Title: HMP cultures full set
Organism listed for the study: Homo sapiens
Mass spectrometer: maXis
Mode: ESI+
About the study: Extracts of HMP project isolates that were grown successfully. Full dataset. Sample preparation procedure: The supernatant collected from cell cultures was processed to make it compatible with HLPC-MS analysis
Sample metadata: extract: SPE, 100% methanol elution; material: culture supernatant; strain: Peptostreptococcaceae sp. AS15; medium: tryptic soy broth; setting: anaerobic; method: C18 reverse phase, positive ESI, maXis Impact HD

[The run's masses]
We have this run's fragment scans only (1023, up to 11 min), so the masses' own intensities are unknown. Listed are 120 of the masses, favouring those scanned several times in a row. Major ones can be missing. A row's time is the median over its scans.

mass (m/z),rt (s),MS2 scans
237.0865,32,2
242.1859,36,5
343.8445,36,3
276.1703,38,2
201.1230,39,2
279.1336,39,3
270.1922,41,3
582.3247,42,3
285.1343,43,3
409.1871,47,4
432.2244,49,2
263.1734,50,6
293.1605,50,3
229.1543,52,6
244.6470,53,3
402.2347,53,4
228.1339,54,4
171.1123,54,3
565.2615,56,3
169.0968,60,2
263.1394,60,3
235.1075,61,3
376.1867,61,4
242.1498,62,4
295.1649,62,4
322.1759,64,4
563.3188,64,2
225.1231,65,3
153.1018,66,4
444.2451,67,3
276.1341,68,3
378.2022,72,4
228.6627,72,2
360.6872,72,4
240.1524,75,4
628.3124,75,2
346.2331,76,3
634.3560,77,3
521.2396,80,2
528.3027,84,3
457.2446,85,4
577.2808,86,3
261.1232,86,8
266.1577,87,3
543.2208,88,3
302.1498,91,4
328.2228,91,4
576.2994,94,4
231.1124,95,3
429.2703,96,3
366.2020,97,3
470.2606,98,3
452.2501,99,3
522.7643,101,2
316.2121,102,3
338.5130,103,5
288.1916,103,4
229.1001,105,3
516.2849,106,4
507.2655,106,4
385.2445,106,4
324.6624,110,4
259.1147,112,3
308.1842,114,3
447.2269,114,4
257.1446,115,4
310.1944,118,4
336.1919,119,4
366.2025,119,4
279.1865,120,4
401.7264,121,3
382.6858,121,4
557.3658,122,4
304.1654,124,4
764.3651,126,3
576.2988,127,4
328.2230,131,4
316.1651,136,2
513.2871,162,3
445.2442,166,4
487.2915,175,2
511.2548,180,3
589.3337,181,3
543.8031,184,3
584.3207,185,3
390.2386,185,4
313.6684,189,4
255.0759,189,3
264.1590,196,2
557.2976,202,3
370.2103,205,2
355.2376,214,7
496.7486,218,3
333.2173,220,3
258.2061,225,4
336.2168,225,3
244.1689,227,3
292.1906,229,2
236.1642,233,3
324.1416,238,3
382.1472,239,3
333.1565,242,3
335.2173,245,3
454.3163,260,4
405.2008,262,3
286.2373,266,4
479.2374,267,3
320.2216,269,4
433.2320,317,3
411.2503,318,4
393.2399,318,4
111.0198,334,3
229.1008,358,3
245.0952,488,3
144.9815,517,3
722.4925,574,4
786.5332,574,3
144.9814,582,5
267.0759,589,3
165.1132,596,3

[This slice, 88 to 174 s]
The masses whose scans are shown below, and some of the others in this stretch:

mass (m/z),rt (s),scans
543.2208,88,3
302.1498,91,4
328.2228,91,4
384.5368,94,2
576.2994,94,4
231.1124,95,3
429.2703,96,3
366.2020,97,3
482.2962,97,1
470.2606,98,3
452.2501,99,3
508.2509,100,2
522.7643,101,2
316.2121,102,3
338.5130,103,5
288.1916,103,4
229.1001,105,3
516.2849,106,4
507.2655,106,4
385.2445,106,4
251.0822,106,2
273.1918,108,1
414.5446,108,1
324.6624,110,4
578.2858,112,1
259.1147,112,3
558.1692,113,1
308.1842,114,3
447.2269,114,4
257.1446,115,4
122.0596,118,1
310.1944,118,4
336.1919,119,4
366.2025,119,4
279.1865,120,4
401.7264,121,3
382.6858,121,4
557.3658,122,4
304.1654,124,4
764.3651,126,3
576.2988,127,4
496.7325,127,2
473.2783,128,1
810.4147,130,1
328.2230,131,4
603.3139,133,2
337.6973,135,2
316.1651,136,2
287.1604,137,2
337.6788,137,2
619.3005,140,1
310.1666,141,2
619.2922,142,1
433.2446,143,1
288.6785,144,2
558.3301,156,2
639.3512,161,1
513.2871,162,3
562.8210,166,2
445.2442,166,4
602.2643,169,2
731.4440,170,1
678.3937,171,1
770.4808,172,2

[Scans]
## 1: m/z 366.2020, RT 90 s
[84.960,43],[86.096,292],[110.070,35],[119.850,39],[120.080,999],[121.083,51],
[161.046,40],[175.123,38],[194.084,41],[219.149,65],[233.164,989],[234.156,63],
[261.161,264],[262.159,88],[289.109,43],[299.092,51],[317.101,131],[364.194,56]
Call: C18H28N3O5+; most likely C18H27N3O5 as [M+H]+. No structure assigned. (p = 0.84).
Structure candidates for C18H27N3O5 [M+H]+, most likely first: Phe-Ile-Ser, CCC(C)C(NC(=O)C(N)Cc1ccccc1)C(=O)NC(CO)C(=O)O 0.19; Phe-Leu-Ser, CC(C)CC(NC(=O)C(N)Cc1ccccc1)C(=O)NC(CO)C(=O)O 0.18; Leu-Phe-Ser, CC(C)CC(N)C(=O)NC(Cc1ccccc1)C(=O)NC(CO)C(=O)O 0.15; Ile-Phe-Ser, CCC(C)C(N)C(=O)NC(Cc1ccccc1)C(=O)NC(CO)C(=O)O 0.06; something else 0.42
Assigned peaks: 233.164 C14H21N2O+ (loss of C4H7NO4); 219.149 C13H19N2O+ (loss of C5H9NO4); 86.096 C5H12N+

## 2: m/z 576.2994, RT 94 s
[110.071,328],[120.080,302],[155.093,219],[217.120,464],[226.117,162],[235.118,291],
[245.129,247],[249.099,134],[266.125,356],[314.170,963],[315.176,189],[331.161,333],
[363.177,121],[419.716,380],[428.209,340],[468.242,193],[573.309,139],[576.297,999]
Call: By mass alone: 110.071 C5H8N3+. Often a marker: 110.071 (histidine immonium); isomers are possible. Formula: undetermined. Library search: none.

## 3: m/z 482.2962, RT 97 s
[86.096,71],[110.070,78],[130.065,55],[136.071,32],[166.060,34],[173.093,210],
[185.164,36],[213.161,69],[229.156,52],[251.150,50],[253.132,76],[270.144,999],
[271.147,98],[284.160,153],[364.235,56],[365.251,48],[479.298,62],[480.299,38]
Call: C23H40N5O6+; most likely C23H39N5O6 as [M+H]+. No structure assigned. (p = 0.92). Likely class: Polypeptides.
Assigned peaks: 284.160 C13H22N3O4+ (loss of C10H18N2O2); 270.144 C12H20N3O4+; 253.132 C16H17N2O+; 251.150 C12H19N4O2+; 130.065 C9H8N+; 110.070 C5H8N3+; 86.096 C5H12N+

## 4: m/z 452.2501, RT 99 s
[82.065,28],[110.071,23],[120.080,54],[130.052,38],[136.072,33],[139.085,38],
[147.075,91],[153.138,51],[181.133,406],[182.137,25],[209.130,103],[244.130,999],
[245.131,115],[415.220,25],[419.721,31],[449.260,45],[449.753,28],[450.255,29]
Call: C21H34N5O6+; most likely C21H33N5O6 as [M+H]+. No structure assigned. (p = 0.84).
Assigned peaks: 181.133 C10H17N2O+; 153.138 C9H17N2+; 147.075 C5H11N2O3+

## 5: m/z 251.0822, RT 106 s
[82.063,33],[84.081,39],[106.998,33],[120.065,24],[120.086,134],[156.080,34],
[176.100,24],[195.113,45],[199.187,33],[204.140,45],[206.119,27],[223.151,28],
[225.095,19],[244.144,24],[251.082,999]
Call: Composition C10H16N2NaO2S+; not identified further. Another ion of the same compound would help confirm this.

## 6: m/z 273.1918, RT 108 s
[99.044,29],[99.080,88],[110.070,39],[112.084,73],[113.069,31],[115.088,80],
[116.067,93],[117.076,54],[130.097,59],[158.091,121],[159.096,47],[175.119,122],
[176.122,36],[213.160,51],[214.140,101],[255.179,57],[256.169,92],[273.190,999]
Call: C12H25N4O3+; most likely C12H24N4O3 as [M+H]+. No structure assigned.

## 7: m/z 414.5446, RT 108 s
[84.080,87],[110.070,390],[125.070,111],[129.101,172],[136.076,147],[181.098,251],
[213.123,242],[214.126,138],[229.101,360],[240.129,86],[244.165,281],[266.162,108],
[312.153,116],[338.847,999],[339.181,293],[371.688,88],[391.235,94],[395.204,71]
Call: By mass alone: 136.076 C8H10NO+, 84.080 C5H10N+. Formula: undetermined. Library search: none.

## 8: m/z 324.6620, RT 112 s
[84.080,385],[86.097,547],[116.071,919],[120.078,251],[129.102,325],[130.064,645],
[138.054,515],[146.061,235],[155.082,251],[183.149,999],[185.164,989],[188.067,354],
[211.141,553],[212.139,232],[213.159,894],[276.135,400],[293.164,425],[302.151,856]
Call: By mass alone: 116.071 C5H10NO2+, 84.080 C5H10N+. Often a marker: 84.080 (lysine or pipecolate immonium); isomers are possible. Formula: undetermined. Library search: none.

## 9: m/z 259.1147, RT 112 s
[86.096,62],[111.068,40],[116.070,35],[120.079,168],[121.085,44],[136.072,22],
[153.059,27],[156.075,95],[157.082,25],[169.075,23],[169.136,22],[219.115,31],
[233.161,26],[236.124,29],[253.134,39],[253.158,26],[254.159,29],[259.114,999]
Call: By mass alone: 86.096 C5H12N+. Often a marker: 86.096 (leucine or isoleucine immonium); isomers are possible. Formula: undetermined. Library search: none.

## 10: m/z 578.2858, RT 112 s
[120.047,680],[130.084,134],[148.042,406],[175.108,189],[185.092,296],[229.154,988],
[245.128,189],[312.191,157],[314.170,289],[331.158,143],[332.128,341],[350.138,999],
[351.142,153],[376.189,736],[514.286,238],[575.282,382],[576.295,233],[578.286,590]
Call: C24H44N5O9S+; most likely C24H43N5O9S as [M+H]+. No structure assigned. (p = 0.83).
Structure candidates for C24H43N5O9S [M+H]+, most likely first: CC(C)CC(NC(=O)C1CCCN1C(=O)C(CCS(C)=O)NC(=O)C(NC(=O)C(N)C(C)O)C(C)O)C(=O)O (in silico) 0.07; CCC(C)C(NC(=O)C1CCCN1C(=O)C(CCS(C)=O)NC(=O)C(NC(=O)C(N)C(C)O)C(C)O)C(=O)O (in silico) 0.03; something else 0.90
Assigned peaks: 578.286 C24H44N5O9S+ precursor; 514.286 C23H40N5O8+ (loss of CH4OS); 376.189 C16H30N3O5S+; 332.128 C15H24O6S+•; 314.170 C14H24N3O5+; 312.191 C15H26N3O4+; 245.128 C14H17N2O2+; 229.154 C11H21N2O3+; 185.092 C8H13N2O3+; 175.108 C7H15N2O3+; 148.042 C5H10NO2S+; 120.047 C4H10NOS+

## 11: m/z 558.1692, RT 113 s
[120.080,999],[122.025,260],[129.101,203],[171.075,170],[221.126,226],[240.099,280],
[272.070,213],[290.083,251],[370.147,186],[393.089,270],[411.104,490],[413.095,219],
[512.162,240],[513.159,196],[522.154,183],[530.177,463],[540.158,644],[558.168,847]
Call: Best ion formula, uncertain: C22H32N5O8S2+. A better scan would help confirm this. (p = 0.53).
Assigned peaks: 558.168 C22H32N5O8S2+ precursor; 540.158 C22H30N5O7S2+ (loss of H2O); 512.162 C21H30N5O6S2+ (loss of CH2O2); 411.104 C18H23N2O5S2+ (loss of C4H9N3O3); 272.070 C18H10NO2+; 171.075 C5H9N5O2+•

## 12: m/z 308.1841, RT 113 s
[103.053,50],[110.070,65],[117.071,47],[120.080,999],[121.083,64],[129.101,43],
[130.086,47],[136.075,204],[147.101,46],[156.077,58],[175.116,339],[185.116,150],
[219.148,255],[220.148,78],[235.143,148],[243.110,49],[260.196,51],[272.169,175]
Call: By mass alone: 136.075 C8H10NO+, 110.070 C5H8N3+. Often a marker: 136.075 (tyrosine immonium); isomers are possible. Formula: undetermined. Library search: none.

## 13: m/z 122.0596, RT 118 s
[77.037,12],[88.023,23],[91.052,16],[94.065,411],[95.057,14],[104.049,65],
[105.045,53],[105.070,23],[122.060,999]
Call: Mass differences fit H2O to 104.049, CO to 94.065. Ranked ion formulas (unconfirmed): C7H8NO+, score 0.90. Assuming C7H8NO+: assigned product ions: 104.049 C7H6N+, 94.065 C6H8N+. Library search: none.

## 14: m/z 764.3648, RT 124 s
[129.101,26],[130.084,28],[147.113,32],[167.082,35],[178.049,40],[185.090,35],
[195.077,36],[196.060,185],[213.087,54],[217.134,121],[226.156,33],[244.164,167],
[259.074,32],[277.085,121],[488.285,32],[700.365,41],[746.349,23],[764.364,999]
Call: C35H54N7O10S+; most likely C35H53N7O10S as [M+H]+. No structure assigned. (p = 0.93). Likely class: Polypeptides.
Structure candidates for C35H53N7O10S [M+H]+, most likely first: CS(=O)CCC(NC(=O)C(N)CCC(=O)O)C(=O)N1CCCC1C(=O)NC(Cc1ccccc1)C(=O)N1CCCC1C(=O)NC(CCCCN)C(=O)O (in silico) 0.23; something else 0.77
Assigned peaks: 764.364 C35H54N7O10S+ precursor; 746.349 C35H52N7O9S+ (loss of H2O); 244.164 C11H22N3O3+; 178.049 C9H8NO3+

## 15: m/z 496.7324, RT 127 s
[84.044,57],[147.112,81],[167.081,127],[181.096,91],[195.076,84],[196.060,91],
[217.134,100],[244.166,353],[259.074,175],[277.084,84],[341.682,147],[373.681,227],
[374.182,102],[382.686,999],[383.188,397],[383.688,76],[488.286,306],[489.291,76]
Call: By mass alone: 167.081 C8H11N2O2+, 147.112 C6H15N2O2+, 84.044 C4H6NO+. Formula: undetermined. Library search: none.

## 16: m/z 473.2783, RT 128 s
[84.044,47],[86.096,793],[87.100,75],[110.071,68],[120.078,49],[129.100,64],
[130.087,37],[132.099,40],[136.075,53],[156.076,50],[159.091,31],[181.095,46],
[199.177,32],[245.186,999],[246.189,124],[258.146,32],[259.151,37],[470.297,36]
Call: By mass alone: 156.076 C6H10N3O2+, 136.075 C8H10NO+, 110.071 C5H8N3+, 86.096 C5H12N+. Often a marker: 86.096 (leucine or isoleucine immonium); isomers are possible. Formula: undetermined. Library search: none.

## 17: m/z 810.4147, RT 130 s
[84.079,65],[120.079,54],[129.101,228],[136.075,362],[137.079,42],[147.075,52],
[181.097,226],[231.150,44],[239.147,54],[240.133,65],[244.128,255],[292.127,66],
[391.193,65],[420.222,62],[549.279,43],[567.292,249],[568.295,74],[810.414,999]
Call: C39H56N9O10+; most likely C39H55N9O10 as [M+H]+. No structure assigned. (p = 0.92). Likely class: Polypeptides.
Structure candidates for C39H55N9O10 [M+H]+, most likely first: NCCCCC(NC(=O)C(CCC(N)=O)NC(=O)C(N)Cc1ccc(O)cc1)C(=O)NC(Cc1ccccc1)C(=O)N1CCCC1C(=O)NC(CCC(N)=O)C(=O)O (in silico) 0.12; something else 0.88
Assigned peaks: 810.414 C39H56N9O10+ precursor; 292.127 C12H16N6O3+•; 244.128 C10H18N3O4+; 240.133 C11H18N3O3+; 239.147 C10H23O6+; 181.097 C9H13N2O2+; 147.075 C5H11N2O3+; 136.075 C8H10NO+; 129.101 C6H13N2O+

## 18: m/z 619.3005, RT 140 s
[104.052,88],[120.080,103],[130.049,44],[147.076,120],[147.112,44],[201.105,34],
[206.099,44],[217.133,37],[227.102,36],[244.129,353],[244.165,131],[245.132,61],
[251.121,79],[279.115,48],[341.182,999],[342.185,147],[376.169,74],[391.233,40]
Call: By mass alone: 147.076 C5H11N2O3+. Formula: undetermined. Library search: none.

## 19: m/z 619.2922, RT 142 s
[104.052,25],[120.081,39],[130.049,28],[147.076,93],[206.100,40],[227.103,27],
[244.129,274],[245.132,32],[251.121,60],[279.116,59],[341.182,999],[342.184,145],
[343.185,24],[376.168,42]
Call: C29H43N6O7S+; most likely C29H42N6O7S as [M+H]+. No structure assigned. (p = 0.97). Likely class: Polypeptides.
Structure candidates for C29H42N6O7S [M+H]+, most likely first: CSCCC(N)C(=O)NC(Cc1ccccc1)C(=O)N1CCCC1C(=O)N1CCCC1C(=O)NC(CCC(N)=O)C(=O)O (in silico) 0.22; something else 0.78
Assigned peaks: 341.182 C17H27NO6+•; 251.121 C13H19N2OS+; 244.129 C10H18N3O4+; 147.076 C5H11N2O3+

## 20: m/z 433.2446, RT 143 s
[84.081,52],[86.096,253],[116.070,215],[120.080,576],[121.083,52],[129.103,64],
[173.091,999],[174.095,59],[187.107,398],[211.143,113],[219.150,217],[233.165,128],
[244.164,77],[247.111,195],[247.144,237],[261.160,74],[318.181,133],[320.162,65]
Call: C22H33N4O5+; most likely C22H32N4O5 as [M+H]+. No structure assigned. (p = 0.91).
Assigned peaks: 247.144 C14H19N2O2+ (loss of C8H14N2O3); 211.143 C11H19N2O2+; 187.107 C8H15N2O3+; 173.091 C7H13N2O3+; 116.070 C5H10NO2+; 86.096 C5H12N+; 84.081 C5H10N+

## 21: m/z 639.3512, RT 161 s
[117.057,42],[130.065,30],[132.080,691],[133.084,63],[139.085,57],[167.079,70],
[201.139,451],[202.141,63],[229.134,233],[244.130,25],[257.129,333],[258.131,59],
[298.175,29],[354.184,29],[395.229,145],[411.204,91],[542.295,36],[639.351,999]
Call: C33H47N6O7+; most likely C33H46N6O7 as [M+H]+. No structure assigned. (p = 0.95).
Assigned peaks: 639.351 C33H47N6O7+ precursor; 542.295 C28H40N5O6+ (loss of C5H7NO); 411.204 C24H29NO5+•; 354.184 C25H24NO+; 298.175 C14H24N3O4+; 201.139 C13H17N2+; 167.079 C6H9N5O+•; 139.085 C7H11N2O+; 132.080 C9H10N+; 130.065 C9H8N+

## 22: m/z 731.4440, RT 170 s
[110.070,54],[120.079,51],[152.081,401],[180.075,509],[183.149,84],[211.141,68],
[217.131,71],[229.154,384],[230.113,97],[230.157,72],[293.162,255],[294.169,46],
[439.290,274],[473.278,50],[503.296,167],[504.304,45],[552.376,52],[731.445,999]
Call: By mass alone: 152.081 C7H10N3O+. Formula: undetermined. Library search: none.

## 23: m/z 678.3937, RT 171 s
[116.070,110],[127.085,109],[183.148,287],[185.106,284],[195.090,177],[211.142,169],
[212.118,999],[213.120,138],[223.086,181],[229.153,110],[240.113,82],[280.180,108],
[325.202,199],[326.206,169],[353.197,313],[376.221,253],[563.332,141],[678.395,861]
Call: By mass alone: 116.070 C5H10NO2+. Formula: undetermined. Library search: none.

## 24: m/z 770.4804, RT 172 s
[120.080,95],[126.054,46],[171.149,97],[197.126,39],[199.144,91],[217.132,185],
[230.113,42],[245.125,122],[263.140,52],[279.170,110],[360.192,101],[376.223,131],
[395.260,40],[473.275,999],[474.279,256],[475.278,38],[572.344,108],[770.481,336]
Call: C40H64N7O8+; most likely C40H63N7O8 as [M+H]+. No structure assigned. (p = 0.73).
Structure candidates for C40H63N7O8 [M+H]+, most likely first: CC(C)CC(NC(=O)C(Cc1ccccc1)NC(=O)C1CCCN1C(=O)C1CCCN1C(=O)C(NC(=O)C(NC(=O)C(N)C(C)C)C(C)C)C(C)C)C(=O)O (in silico) 0.14; something else 0.86
Assigned peaks: 770.481 C40H64N7O8+ precursor; 473.275 C25H37N4O5+; 360.192 C20H22N7+; 279.170 C15H23N2O3+; 230.113 C9H16N3O4+; 217.132 C13H17N2O+; 199.144 C10H19N2O2+; 171.149 C9H19N2O+; 126.054 C6H8NO2+

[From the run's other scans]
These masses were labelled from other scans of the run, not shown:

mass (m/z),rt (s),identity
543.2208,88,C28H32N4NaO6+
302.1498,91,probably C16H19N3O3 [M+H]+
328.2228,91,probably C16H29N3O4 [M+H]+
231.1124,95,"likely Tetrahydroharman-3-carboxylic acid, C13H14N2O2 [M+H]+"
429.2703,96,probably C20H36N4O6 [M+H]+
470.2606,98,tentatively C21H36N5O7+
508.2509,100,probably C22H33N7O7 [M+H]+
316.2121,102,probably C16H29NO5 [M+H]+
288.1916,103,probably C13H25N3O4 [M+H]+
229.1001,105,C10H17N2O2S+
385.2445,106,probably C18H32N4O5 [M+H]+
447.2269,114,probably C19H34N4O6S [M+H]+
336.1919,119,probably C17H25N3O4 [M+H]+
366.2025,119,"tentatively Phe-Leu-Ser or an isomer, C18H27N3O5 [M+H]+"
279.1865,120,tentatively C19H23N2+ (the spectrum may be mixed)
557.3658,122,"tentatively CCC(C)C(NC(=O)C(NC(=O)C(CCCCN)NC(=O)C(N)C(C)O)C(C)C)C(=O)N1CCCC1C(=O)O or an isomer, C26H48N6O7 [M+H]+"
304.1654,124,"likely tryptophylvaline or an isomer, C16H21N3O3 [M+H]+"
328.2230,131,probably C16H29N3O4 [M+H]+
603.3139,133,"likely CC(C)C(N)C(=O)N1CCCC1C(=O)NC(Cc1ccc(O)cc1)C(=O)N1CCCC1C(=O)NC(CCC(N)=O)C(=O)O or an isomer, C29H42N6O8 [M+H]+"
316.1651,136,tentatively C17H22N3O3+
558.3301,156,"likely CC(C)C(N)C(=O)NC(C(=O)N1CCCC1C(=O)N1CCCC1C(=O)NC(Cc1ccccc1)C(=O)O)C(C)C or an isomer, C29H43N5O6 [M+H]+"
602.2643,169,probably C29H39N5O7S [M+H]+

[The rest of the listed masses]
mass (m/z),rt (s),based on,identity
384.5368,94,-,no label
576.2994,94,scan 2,no label
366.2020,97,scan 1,probably C18H27N3O5 [M+H]+
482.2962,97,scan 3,probably C23H39N5O6 [M+H]+
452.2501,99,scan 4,probably C21H33N5O6 [M+H]+
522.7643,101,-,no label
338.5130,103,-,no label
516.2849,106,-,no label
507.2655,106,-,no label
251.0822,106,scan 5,probably C10H16N2NaO2S+
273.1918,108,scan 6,probably C12H24N4O3 [M+H]+
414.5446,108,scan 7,no label
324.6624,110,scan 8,no label
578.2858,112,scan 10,probably C24H43N5O9S [M+H]+
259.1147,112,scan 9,no label
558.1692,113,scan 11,tentatively C22H32N5O8S2+
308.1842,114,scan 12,no label
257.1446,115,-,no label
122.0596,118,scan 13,no label
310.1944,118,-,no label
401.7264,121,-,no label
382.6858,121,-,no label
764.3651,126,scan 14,probably C35H53N7O10S [M+H]+
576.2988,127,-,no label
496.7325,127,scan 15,no label
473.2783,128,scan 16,no label
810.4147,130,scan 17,probably C39H55N9O10 [M+H]+
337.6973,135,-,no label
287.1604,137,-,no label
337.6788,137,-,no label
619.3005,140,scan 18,no label
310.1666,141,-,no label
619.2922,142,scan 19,probably C29H42N6O7S [M+H]+
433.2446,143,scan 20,probably C22H32N4O5 [M+H]+
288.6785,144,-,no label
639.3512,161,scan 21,probably C33H46N6O7 [M+H]+
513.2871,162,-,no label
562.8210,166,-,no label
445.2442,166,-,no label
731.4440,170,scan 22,no label
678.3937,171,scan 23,no label
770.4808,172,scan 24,probably C40H63N7O8 [M+H]+